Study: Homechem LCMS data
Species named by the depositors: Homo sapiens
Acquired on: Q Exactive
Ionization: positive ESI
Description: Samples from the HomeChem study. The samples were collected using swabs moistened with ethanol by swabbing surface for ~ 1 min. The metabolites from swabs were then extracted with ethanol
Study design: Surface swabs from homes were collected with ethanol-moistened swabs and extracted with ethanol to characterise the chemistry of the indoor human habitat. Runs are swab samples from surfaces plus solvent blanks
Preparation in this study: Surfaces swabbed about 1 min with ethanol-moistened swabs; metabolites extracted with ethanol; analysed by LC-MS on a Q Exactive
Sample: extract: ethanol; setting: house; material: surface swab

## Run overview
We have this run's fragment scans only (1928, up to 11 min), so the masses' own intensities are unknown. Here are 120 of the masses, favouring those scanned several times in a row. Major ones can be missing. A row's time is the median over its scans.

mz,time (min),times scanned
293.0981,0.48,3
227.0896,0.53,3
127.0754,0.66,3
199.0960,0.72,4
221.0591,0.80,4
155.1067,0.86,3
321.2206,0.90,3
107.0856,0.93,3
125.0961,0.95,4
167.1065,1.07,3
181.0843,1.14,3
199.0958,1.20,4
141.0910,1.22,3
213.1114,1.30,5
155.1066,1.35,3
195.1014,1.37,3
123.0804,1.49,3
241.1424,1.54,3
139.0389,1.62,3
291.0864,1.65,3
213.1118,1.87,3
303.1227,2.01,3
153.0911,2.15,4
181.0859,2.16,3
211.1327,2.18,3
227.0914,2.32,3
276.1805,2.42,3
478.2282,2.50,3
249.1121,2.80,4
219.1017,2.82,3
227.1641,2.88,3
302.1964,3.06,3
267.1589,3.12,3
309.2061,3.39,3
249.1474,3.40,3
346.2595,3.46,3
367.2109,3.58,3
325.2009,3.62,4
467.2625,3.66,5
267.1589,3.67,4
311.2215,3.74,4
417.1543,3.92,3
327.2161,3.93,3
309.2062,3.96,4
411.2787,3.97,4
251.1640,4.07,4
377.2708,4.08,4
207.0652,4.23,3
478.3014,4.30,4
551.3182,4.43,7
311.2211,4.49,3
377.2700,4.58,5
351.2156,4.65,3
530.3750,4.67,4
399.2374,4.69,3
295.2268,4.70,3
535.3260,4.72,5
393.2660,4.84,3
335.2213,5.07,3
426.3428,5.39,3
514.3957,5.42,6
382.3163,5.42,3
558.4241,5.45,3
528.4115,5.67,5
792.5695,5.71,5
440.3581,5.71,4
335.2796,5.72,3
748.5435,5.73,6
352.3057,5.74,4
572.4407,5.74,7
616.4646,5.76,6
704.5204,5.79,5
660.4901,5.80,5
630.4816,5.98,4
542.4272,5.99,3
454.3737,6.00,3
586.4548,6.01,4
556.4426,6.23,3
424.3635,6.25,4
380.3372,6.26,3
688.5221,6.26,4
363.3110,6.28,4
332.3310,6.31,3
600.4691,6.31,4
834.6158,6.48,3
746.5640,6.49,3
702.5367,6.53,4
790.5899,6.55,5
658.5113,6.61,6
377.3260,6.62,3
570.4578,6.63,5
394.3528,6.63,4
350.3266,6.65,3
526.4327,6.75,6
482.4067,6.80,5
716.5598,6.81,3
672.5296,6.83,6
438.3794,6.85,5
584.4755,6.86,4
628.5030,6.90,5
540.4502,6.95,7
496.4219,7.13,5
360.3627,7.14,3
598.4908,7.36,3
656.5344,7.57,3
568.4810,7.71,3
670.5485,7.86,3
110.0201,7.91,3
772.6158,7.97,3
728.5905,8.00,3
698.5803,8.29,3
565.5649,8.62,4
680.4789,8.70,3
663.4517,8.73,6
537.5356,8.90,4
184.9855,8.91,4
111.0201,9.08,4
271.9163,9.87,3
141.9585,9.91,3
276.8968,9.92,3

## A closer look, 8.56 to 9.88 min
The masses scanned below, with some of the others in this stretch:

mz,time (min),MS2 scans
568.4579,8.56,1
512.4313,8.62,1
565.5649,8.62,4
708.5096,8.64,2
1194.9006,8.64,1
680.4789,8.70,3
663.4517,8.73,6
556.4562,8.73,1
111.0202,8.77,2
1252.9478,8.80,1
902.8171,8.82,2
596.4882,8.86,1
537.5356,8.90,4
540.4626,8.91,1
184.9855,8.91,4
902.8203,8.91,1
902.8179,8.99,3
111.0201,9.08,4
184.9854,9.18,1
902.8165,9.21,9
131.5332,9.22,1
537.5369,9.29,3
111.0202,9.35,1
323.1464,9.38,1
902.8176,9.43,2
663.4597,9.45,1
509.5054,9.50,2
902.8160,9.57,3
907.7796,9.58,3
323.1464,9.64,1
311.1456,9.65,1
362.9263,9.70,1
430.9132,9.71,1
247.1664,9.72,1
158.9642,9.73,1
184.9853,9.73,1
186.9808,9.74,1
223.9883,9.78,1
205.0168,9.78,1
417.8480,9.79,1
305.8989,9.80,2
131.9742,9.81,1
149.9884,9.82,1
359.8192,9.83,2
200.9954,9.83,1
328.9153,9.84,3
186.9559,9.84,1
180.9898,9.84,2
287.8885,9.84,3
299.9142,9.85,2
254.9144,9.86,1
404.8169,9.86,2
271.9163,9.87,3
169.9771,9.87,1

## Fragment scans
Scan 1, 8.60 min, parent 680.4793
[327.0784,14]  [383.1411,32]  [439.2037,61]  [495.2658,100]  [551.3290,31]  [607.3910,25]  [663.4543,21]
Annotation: [M+NH4]+ of C42H63O4P, probably Tris(2,4-di-tert-butylphenyl)phosphate, CC(C)(C)c1ccc(OP(=O)(Oc2ccc(C(C)(C)C)cc2C(C)(C)C)Oc2ccc(C(C)(C)C)cc2C(C)(C)C)c(C(C)(C)C)c1. Estimated probability 0.84. Likely class: Organic phosphoric acids and derivatives.
Candidates for C42H63O4P [M+NH4]+, with the chance of each:
  Tris(2,4-di-tert-butylphenyl)phosphate, CC(C)(C)c1ccc(OP(=O)(Oc2ccc(C(C)(C)C)cc2C(C)(C)C)Oc2ccc(C(C)(C)C)cc2C(C)(C)C)c(C(C)(C)C)c1: 84%
  other: 16%
Peak assignments:
  663.4543 = C42H64O4P+ loss of NH3
  607.3910 = C38H56O4P+ loss of C4H11N
  551.3290 = C34H48O4P+
  495.2658 = C30H40O4P+
  439.2037 = C26H32O4P+
  383.1411 = C22H24O4P+
  327.0784 = C18H16O4P+

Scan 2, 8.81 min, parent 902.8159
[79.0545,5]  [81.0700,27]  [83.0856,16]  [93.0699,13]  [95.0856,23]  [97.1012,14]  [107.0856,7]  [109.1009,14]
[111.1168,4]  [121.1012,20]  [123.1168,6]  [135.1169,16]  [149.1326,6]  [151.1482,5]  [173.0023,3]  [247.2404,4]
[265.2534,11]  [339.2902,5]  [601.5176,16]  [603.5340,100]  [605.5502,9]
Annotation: triacylglycerol; TG 54:3; C57H104O6; [M+NH4]+.
Peak assignments:
  605.5502 = C39H73O4+
  603.5340 = C39H71O4+
  601.5176 = C39H69O4+
  339.2902 = C21H39O3+
  265.2534 = C18H33O+
  151.1482 = C11H19+
  149.1326 = C11H17+
  135.1169 = C10H15+
  123.1168 = C9H15+
  121.1012 = C9H13+
  109.1009 = C8H13+
  107.0856 = C8H11+
  97.1012 = C7H13+
  95.0856 = C7H11+
  93.0699 = C7H9+
  83.0856 = C6H11+
  81.0700 = C6H9+
  79.0545 = C6H7+

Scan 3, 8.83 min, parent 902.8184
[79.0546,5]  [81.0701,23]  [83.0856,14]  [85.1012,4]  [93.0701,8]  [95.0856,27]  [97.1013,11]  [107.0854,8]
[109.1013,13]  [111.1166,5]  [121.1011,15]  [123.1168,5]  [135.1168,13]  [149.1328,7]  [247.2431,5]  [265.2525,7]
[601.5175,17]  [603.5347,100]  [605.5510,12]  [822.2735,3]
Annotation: Lipid: TG 54:3 (C57H104O6, [M+NH4]+).
Peak assignments:
  605.5510 = C39H73O4+
  603.5347 = C39H71O4+
  601.5175 = C39H69O4+
  265.2525 = C18H33O+
  149.1328 = C11H17+
  135.1168 = C10H15+
  123.1168 = C9H15+
  121.1011 = C9H13+
  111.1166 = C8H15+
  109.1013 = C8H13+
  107.0854 = C8H11+
  97.1013 = C7H13+
  95.0856 = C7H11+
  93.0701 = C7H9+
  83.0856 = C6H11+
  81.0701 = C6H9+
  79.0546 = C6H7+

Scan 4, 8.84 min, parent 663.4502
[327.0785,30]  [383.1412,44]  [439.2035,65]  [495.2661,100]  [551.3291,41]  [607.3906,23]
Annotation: This mass peaks at the same time as that of scan 1, and the two masses fit one molecule, C42H63O4P, as [M+NH4]+ there and [M+H]+ here. [M+H]+ of C42H63O4P, probably Tris(2,4-di-tert-butylphenyl)phosphate, CC(C)(C)c1ccc(OP(=O)(Oc2ccc(C(C)(C)C)cc2C(C)(C)C)Oc2ccc(C(C)(C)C)cc2C(C)(C)C)c(C(C)(C)C)c1. Estimated probability 0.90. Likely class: Organic phosphoric acids and derivatives.
Candidates for C42H63O4P [M+H]+, with the chance of each:
  Tris(2,4-di-tert-butylphenyl)phosphate, CC(C)(C)c1ccc(OP(=O)(Oc2ccc(C(C)(C)C)cc2C(C)(C)C)Oc2ccc(C(C)(C)C)cc2C(C)(C)C)c(C(C)(C)C)c1: 90%
  other: 10%
Peak assignments:
  607.3906 = C38H56O4P+ loss of C4H8
  551.3291 = C34H48O4P+
  495.2661 = C30H40O4P+
  439.2035 = C26H32O4P+
  383.1412 = C22H24O4P+
  327.0785 = C18H16O4P+

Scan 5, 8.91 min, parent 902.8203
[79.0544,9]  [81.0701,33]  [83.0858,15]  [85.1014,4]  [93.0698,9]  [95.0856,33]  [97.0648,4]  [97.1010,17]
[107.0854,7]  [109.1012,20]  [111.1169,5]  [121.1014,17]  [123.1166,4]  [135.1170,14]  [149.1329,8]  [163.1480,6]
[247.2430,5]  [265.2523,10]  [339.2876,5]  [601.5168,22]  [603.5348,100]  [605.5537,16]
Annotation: Lipid: TG 54:3 (C57H104O6, [M+NH4]+).
Peak assignments:
  603.5348 = C39H71O4+
  601.5168 = C39H69O4+
  265.2523 = C18H33O+
  163.1480 = C12H19+
  149.1329 = C11H17+
  135.1170 = C10H15+
  123.1166 = C9H15+
  121.1014 = C9H13+
  111.1169 = C8H15+
  109.1012 = C8H13+
  107.0854 = C8H11+
  97.1010 = C7H13+
  95.0856 = C7H11+
  93.0698 = C7H9+
  83.0858 = C6H11+
  81.0701 = C6H9+
  79.0544 = C6H7+

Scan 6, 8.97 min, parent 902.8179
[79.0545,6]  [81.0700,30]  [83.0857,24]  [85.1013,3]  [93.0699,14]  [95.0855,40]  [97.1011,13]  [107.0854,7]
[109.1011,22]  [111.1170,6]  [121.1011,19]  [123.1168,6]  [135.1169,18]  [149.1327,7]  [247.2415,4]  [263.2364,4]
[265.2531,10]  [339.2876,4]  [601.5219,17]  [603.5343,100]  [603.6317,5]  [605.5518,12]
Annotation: [M+NH4]+ of TG 54:3, C57H104O6 (rule-based lipid annotation).
Peak assignments:
  605.5518 = C39H73O4+
  603.5343 = C39H71O4+
  265.2531 = C18H33O+
  263.2364 = C18H31O+
  247.2415 = C18H31+
  149.1327 = C11H17+
  135.1169 = C10H15+
  123.1168 = C9H15+
  121.1011 = C9H13+
  111.1170 = C8H15+
  109.1011 = C8H13+
  107.0854 = C8H11+
  97.1011 = C7H13+
  95.0855 = C7H11+
  93.0699 = C7H9+
  83.0857 = C6H11+
  81.0700 = C6H9+
  79.0545 = C6H7+

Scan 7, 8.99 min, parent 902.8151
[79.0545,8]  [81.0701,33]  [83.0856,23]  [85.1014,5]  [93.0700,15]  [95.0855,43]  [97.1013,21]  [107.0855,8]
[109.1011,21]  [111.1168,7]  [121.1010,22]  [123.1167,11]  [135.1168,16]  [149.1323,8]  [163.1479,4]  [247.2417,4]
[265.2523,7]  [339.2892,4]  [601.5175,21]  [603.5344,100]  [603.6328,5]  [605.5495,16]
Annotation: Lipid: TG 54:3 (C57H104O6, [M+NH4]+).
Peak assignments:
  605.5495 = C39H73O4+
  603.5344 = C39H71O4+
  601.5175 = C39H69O4+
  339.2892 = C21H39O3+
  265.2523 = C18H33O+
  247.2417 = C18H31+
  163.1479 = C12H19+
  149.1323 = C11H17+
  135.1168 = C10H15+
  123.1167 = C9H15+
  121.1010 = C9H13+
  111.1168 = C8H15+
  109.1011 = C8H13+
  107.0855 = C8H11+
  97.1013 = C7H13+
  95.0855 = C7H11+
  93.0700 = C7H9+
  85.1014 = C6H13+
  83.0856 = C6H11+
  81.0701 = C6H9+
  79.0545 = C6H7+

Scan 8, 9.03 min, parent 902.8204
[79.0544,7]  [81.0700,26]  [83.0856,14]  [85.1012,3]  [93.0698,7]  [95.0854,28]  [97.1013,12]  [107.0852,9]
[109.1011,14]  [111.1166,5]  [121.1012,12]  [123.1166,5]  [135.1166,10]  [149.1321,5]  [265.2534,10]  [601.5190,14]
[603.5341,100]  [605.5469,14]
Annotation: [M+NH4]+ of TG 54:3, C57H104O6 (rule-based lipid annotation).
Peak assignments:
  603.5341 = C39H71O4+
  601.5190 = C39H69O4+
  265.2534 = C18H33O+
  149.1321 = C11H17+
  135.1166 = C10H15+
  123.1166 = C9H15+
  121.1012 = C9H13+
  111.1166 = C8H15+
  109.1011 = C8H13+
  107.0852 = C8H11+
  97.1013 = C7H13+
  95.0854 = C7H11+
  93.0698 = C7H9+
  83.0856 = C6H11+
  81.0700 = C6H9+
  79.0544 = C6H7+

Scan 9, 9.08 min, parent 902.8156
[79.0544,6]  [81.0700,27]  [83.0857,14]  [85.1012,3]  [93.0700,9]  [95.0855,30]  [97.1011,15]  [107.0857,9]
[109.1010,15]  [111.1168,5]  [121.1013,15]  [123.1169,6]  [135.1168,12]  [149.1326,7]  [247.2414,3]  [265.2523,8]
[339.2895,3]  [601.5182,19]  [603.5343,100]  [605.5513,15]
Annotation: Lipid: TG 54:3 (C57H104O6, [M+NH4]+).
Peak assignments:
  605.5513 = C39H73O4+
  603.5343 = C39H71O4+
  601.5182 = C39H69O4+
  265.2523 = C18H33O+
  149.1326 = C11H17+
  135.1168 = C10H15+
  123.1169 = C9H15+
  121.1013 = C9H13+
  111.1168 = C8H15+
  109.1010 = C8H13+
  107.0857 = C8H11+
  97.1011 = C7H13+
  95.0855 = C7H11+
  93.0700 = C7H9+
  83.0857 = C6H11+
  81.0700 = C6H9+
  79.0544 = C6H7+

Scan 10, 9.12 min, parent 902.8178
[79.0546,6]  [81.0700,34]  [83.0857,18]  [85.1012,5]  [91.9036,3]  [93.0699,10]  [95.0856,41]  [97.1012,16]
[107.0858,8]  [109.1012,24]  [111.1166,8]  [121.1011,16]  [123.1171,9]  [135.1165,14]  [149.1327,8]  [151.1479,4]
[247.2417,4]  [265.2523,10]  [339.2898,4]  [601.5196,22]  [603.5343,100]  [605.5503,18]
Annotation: triacylglycerol; TG 54:3; C57H104O6; [M+NH4]+.
Peak assignments:
  605.5503 = C39H73O4+
  603.5343 = C39H71O4+
  601.5196 = C39H69O4+
  339.2898 = C21H39O3+
  265.2523 = C18H33O+
  149.1327 = C11H17+
  135.1165 = C10H15+
  123.1171 = C9H15+
  121.1011 = C9H13+
  111.1166 = C8H15+
  109.1012 = C8H13+
  107.0858 = C8H11+
  97.1012 = C7H13+
  95.0856 = C7H11+
  93.0699 = C7H9+
  85.1012 = C6H13+
  83.0857 = C6H11+
  81.0700 = C6H9+
  79.0546 = C6H7+

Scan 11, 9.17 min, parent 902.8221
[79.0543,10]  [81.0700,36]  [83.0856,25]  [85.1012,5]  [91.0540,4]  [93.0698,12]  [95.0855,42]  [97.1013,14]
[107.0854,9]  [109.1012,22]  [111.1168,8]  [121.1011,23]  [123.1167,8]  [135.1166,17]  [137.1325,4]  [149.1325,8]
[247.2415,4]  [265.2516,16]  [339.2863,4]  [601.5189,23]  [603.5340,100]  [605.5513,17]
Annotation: C57H108NO6+; most likely C57H104O6 as [M+NH4]+. No structure assigned. Estimated probability 0.97.
Peak assignments:
  605.5513 = C39H73O4+
  603.5340 = C39H71O4+
  601.5189 = C39H69O4+
  265.2516 = C18H33O+
  247.2415 = C18H31+
  149.1325 = C11H17+
  135.1166 = C10H15+
  123.1167 = C9H15+
  121.1011 = C9H13+
  111.1168 = C8H15+
  109.1012 = C8H13+
  107.0854 = C8H11+
  97.1013 = C7H13+
  95.0855 = C7H11+
  93.0698 = C7H9+
  85.1012 = C6H13+
  83.0856 = C6H11+
  81.0700 = C6H9+
  79.0543 = C6H7+

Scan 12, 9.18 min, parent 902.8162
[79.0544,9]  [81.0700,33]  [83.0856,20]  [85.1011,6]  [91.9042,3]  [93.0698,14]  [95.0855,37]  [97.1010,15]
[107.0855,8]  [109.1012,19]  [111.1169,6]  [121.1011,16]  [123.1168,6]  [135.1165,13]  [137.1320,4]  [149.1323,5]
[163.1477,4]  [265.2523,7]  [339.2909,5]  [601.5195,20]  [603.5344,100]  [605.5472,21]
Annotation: Level 3: TG 54:3 | C57H104O6 | [M+NH4]+.
Peak assignments:
  603.5344 = C39H71O4+
  601.5195 = C39H69O4+
  265.2523 = C18H33O+
  149.1323 = C11H17+
  135.1165 = C10H15+
  123.1168 = C9H15+
  121.1011 = C9H13+
  111.1169 = C8H15+
  109.1012 = C8H13+
  107.0855 = C8H11+
  97.1010 = C7H13+
  95.0855 = C7H11+
  93.0698 = C7H9+
  85.1011 = C6H13+
  83.0856 = C6H11+
  81.0700 = C6H9+
  79.0544 = C6H7+

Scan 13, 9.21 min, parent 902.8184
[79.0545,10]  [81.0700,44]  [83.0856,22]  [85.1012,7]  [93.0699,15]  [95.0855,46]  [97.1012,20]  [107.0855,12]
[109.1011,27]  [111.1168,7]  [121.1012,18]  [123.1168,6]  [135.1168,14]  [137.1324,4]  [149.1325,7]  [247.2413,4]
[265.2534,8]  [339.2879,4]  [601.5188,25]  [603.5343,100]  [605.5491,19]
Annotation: Lipid: TG 54:3 (C57H104O6, [M+NH4]+).
Peak assignments:
  605.5491 = C39H73O4+
  603.5343 = C39H71O4+
  601.5188 = C39H69O4+
  265.2534 = C18H33O+
  247.2413 = C18H31+
  149.1325 = C11H17+
  135.1168 = C10H15+
  123.1168 = C9H15+
  121.1012 = C9H13+
  111.1168 = C8H15+
  109.1011 = C8H13+
  107.0855 = C8H11+
  97.1012 = C7H13+
  95.0855 = C7H11+
  93.0699 = C7H9+
  85.1012 = C6H13+
  83.0856 = C6H11+
  81.0700 = C6H9+
  79.0545 = C6H7+

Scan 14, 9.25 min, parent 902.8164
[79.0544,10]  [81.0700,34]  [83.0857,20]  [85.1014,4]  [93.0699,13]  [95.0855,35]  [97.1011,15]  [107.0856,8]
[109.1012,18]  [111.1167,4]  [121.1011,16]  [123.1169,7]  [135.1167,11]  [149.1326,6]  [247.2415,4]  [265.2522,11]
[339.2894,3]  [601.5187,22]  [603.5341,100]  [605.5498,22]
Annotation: [M+NH4]+ of TG 54:3, C57H104O6 (rule-based lipid annotation). Sum composition; the individual chains are not resolved.
Peak assignments:
  605.5498 = C39H73O4+
  603.5341 = C39H71O4+
  601.5187 = C39H69O4+
  265.2522 = C18H33O+
  149.1326 = C11H17+
  135.1167 = C10H15+
  123.1169 = C9H15+
  121.1011 = C9H13+
  109.1012 = C8H13+
  107.0856 = C8H11+
  97.1011 = C7H13+
  95.0855 = C7H11+
  93.0699 = C7H9+
  83.0857 = C6H11+
  81.0700 = C6H9+
  79.0544 = C6H7+

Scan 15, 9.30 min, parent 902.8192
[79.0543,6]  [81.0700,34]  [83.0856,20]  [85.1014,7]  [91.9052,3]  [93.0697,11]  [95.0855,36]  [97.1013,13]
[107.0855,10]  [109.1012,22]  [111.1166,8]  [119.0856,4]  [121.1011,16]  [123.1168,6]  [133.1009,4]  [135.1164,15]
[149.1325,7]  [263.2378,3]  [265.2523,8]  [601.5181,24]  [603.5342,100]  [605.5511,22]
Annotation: [M+NH4]+ of TG 54:3, C57H104O6 (rule-based lipid annotation).
Peak assignments:
  605.5511 = C39H73O4+
  603.5342 = C39H71O4+
  601.5181 = C39H69O4+
  265.2523 = C18H33O+
  149.1325 = C11H17+
  135.1164 = C10H15+
  123.1168 = C9H15+
  121.1011 = C9H13+
  111.1166 = C8H15+
  109.1012 = C8H13+
  107.0855 = C8H11+
  97.1013 = C7H13+
  95.0855 = C7H11+
  93.0697 = C7H9+
  85.1014 = C6H13+
  83.0856 = C6H11+
  81.0700 = C6H9+
  79.0543 = C6H7+

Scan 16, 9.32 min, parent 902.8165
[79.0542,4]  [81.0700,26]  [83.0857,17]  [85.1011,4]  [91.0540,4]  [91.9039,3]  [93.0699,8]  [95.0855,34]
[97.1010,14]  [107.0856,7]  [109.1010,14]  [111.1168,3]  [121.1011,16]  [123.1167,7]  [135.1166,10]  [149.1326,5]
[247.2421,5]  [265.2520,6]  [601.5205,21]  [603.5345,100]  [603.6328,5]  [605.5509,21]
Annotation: Level 3: TG 54:3 | C57H104O6 | [M+NH4]+.
Peak assignments:
  605.5509 = C39H73O4+
  603.5345 = C39H71O4+
  601.5205 = C39H69O4+
  265.2520 = C18H33O+
  247.2421 = C18H31+
  149.1326 = C11H17+
  135.1166 = C10H15+
  123.1167 = C9H15+
  121.1011 = C9H13+
  109.1010 = C8H13+
  107.0856 = C8H11+
  97.1010 = C7H13+
  95.0855 = C7H11+
  93.0699 = C7H9+
  85.1011 = C6H13+
  83.0857 = C6H11+
  81.0700 = C6H9+
  79.0542 = C6H7+

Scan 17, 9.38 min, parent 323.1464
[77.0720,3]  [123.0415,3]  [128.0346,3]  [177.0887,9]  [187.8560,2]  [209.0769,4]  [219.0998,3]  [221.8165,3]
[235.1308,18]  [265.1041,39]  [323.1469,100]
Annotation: C15H24NaO6+; most likely C15H24O6 as [M+Na]+. No structure assigned. Estimated probability 0.98.
Peak assignments:
  323.1469 = C15H24NaO6+ (precursor)
  265.1041 = C12H18NaO5+ loss of C3H6O
  235.1308 = C12H20NaO3+ loss of C3H4O3
  219.0998 = C11H16NaO3+
  177.0887 = C9H14NaO2+
  123.0415 = C5H8NaO2+

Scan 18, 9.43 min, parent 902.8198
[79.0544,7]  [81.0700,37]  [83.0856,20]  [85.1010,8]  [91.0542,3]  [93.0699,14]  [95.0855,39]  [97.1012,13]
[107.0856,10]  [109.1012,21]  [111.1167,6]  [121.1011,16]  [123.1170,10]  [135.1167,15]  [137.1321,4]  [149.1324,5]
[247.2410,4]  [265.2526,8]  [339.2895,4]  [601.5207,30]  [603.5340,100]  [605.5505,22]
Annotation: triacylglycerol; TG 54:3; C57H104O6; [M+NH4]+.
Peak assignments:
  605.5505 = C39H73O4+
  603.5340 = C39H71O4+
  601.5207 = C39H69O4+
  339.2895 = C21H39O3+
  265.2526 = C18H33O+
  247.2410 = C18H31+
  149.1324 = C11H17+
  135.1167 = C10H15+
  123.1170 = C9H15+
  121.1011 = C9H13+
  111.1167 = C8H15+
  109.1012 = C8H13+
  107.0856 = C8H11+
  97.1012 = C7H13+
  95.0855 = C7H11+
  93.0699 = C7H9+
  85.1010 = C6H13+
  83.0856 = C6H11+
  81.0700 = C6H9+
  79.0544 = C6H7+

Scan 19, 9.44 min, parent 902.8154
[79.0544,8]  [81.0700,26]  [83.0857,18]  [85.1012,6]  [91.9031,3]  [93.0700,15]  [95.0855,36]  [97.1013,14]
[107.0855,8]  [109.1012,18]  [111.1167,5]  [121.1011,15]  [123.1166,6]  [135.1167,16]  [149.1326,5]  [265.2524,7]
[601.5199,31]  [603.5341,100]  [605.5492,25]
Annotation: Level 3: TG 54:3 | C57H104O6 | [M+NH4]+. Sum composition; the individual chains are not resolved.
Peak assignments:
  605.5492 = C39H73O4+
  603.5341 = C39H71O4+
  601.5199 = C39H69O4+
  265.2524 = C18H33O+
  149.1326 = C11H17+
  135.1167 = C10H15+
  123.1166 = C9H15+
  121.1011 = C9H13+
  111.1167 = C8H15+
  109.1012 = C8H13+
  107.0855 = C8H11+
  97.1013 = C7H13+
  95.0855 = C7H11+
  93.0700 = C7H9+
  85.1012 = C6H13+
  83.0857 = C6H11+
  81.0700 = C6H9+
  79.0544 = C6H7+

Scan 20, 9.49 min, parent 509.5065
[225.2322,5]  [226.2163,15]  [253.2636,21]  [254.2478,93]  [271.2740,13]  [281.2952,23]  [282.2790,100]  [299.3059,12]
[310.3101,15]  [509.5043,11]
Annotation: C32H65N2O2+; most likely C32H64N2O2 as [M+H]+. No structure assigned. Estimated probability 0.94.
Candidates for C32H64N2O2 [M+H]+, with the chance of each:
  N-[2-(tetradecanoylamino)ethyl]hexadecanamide, CCCCCCCCCCCCCCCC(=O)NCCNC(=O)CCCCCCCCCCCCC: 50%
  other: 50%
Peak assignments:
  509.5043 = C32H65N2O2+ (precursor)
  310.3101 = C20H40NO+
  299.3059 = C18H39N2O+
  282.2790 = C18H36NO+
  281.2952 = C18H37N2+
  271.2740 = C16H35N2O+
  254.2478 = C16H32NO+
  253.2636 = C16H33N2+
  226.2163 = C14H28NO+
  225.2322 = C14H29N2+

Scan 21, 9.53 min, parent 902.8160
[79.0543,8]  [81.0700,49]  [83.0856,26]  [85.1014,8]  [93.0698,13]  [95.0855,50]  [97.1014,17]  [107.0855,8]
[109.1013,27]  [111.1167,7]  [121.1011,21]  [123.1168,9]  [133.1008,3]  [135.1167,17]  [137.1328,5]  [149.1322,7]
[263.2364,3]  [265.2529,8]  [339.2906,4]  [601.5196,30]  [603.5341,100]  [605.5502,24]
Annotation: Lipid: TG 54:3 (C57H104O6, [M+NH4]+).
Peak assignments:
  605.5502 = C39H73O4+
  603.5341 = C39H71O4+
  601.5196 = C39H69O4+
  265.2529 = C18H33O+
  149.1322 = C11H17+
  137.1328 = C10H17+
  135.1167 = C10H15+
  123.1168 = C9H15+
  121.1011 = C9H13+
  111.1167 = C8H15+
  109.1013 = C8H13+
  107.0855 = C8H11+
  97.1014 = C7H13+
  95.0855 = C7H11+
  93.0698 = C7H9+
  85.1014 = C6H13+
  83.0856 = C6H11+
  81.0700 = C6H9+
  79.0543 = C6H7+

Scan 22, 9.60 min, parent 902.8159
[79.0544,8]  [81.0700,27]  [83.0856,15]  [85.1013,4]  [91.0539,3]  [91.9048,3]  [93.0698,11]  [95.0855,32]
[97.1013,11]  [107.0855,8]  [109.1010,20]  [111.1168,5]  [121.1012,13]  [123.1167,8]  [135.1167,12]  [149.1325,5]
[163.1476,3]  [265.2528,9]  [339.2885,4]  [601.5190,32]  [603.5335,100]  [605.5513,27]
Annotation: Level 3: TG 54:3 | C57H104O6 | [M+NH4]+.
Peak assignments:
  605.5513 = C39H73O4+
  603.5335 = C39H71O4+
  601.5190 = C39H69O4+
  339.2885 = C21H39O3+
  265.2528 = C18H33O+
  149.1325 = C11H17+
  135.1167 = C10H15+
  123.1167 = C9H15+
  121.1012 = C9H13+
  111.1168 = C8H15+
  109.1010 = C8H13+
  107.0855 = C8H11+
  97.1013 = C7H13+
  95.0855 = C7H11+
  93.0698 = C7H9+
  85.1013 = C6H13+
  83.0856 = C6H11+
  81.0700 = C6H9+
  79.0544 = C6H7+

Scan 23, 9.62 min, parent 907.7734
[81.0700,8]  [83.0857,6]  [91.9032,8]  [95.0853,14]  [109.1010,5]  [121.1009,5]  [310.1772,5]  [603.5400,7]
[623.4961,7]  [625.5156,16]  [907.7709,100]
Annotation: Ion formula probably C57H104NaO6+.
Peak assignments:
  907.7709 = C57H104NaO6+ (precursor)
  625.5156 = C39H70NaO4+
  310.1772 = C17H26O5+•
  121.1009 = C9H13+
  109.1010 = C8H13+
  95.0853 = C7H11+
  83.0857 = C6H11+
  81.0700 = C6H9+

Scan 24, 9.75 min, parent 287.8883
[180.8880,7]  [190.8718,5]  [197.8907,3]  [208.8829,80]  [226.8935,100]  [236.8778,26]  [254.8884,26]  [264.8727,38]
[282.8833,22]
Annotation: Likely inorganic or metal-containing ion. Estimated probability 0.80.

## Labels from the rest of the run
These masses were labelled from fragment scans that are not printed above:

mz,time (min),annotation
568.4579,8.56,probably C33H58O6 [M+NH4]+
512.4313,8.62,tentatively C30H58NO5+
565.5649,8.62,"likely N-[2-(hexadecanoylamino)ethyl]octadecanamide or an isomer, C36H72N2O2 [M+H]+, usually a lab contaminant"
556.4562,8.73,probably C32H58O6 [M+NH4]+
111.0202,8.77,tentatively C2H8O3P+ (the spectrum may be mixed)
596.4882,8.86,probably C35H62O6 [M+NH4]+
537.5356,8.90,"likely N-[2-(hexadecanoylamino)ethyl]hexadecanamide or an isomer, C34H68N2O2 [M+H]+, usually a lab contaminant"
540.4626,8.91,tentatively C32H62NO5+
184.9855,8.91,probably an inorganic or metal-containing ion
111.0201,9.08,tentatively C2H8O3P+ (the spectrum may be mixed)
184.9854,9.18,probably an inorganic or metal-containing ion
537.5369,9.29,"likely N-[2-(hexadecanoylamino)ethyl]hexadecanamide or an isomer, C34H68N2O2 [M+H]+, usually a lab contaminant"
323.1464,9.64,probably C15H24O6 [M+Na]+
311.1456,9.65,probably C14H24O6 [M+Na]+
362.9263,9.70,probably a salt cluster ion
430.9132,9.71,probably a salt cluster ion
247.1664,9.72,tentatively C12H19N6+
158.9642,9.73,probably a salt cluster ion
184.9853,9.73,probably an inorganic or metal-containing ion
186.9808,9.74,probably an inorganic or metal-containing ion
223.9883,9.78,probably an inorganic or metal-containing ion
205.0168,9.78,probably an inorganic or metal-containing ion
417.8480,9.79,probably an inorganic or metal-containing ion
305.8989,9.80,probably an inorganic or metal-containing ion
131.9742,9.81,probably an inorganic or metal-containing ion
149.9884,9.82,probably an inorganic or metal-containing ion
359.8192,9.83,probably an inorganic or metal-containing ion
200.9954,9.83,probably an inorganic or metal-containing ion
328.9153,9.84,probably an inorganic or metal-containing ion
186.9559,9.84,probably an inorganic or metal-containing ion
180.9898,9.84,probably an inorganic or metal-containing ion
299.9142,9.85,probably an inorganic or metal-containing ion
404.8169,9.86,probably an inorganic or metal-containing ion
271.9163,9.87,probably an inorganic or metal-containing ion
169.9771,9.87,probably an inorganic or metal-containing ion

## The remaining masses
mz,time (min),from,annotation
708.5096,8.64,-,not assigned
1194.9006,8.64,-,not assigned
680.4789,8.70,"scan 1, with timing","probably [M+NH4]+ of the molecule that gives 663.4517 (likely Tris(2,4-di-tert-butylphenyl)phosphate), usually a lab contaminant"
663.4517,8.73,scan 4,"likely Tris(2,4-di-tert-butylphenyl)phosphate, C42H63O4P [M+H]+, usually a lab contaminant"
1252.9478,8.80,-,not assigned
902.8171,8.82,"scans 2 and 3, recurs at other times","TG 54:3, C57H104O6 [M+NH4]+ (perhaps background, or a peak's tail)"
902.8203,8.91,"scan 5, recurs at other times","TG 54:3, C57H104O6 [M+NH4]+ (perhaps background, or a peak's tail)"
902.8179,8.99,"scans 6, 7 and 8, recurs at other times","TG 54:3, C57H104O6 [M+NH4]+ (perhaps background, or a peak's tail)"
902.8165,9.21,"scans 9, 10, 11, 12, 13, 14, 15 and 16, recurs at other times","TG 54:3, C57H104O6 [M+NH4]+ (perhaps background, or a peak's tail)"
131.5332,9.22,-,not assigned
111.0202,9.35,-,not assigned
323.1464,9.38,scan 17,probably C15H24O6 [M+Na]+
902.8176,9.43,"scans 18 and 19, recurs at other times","TG 54:3, C57H104O6 [M+NH4]+ (perhaps background, or a peak's tail)"
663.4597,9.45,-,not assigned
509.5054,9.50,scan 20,probably C32H64N2O2 [M+H]+
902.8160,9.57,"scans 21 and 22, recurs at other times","TG 54:3, C57H104O6 [M+NH4]+ (perhaps background, or a peak's tail)"
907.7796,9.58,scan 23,tentatively C57H104NaO6+
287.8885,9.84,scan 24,probably an inorganic or metal-containing ion
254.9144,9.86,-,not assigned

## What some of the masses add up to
- At 8.73 min, 2 masses probably come from one molecule, likely Tris(2,4-di-tert-butylphenyl)phosphate (C42H63O4P), usually a lab contaminant: 663.4517 [M+H]+ and 680.4789 [M+NH4]+.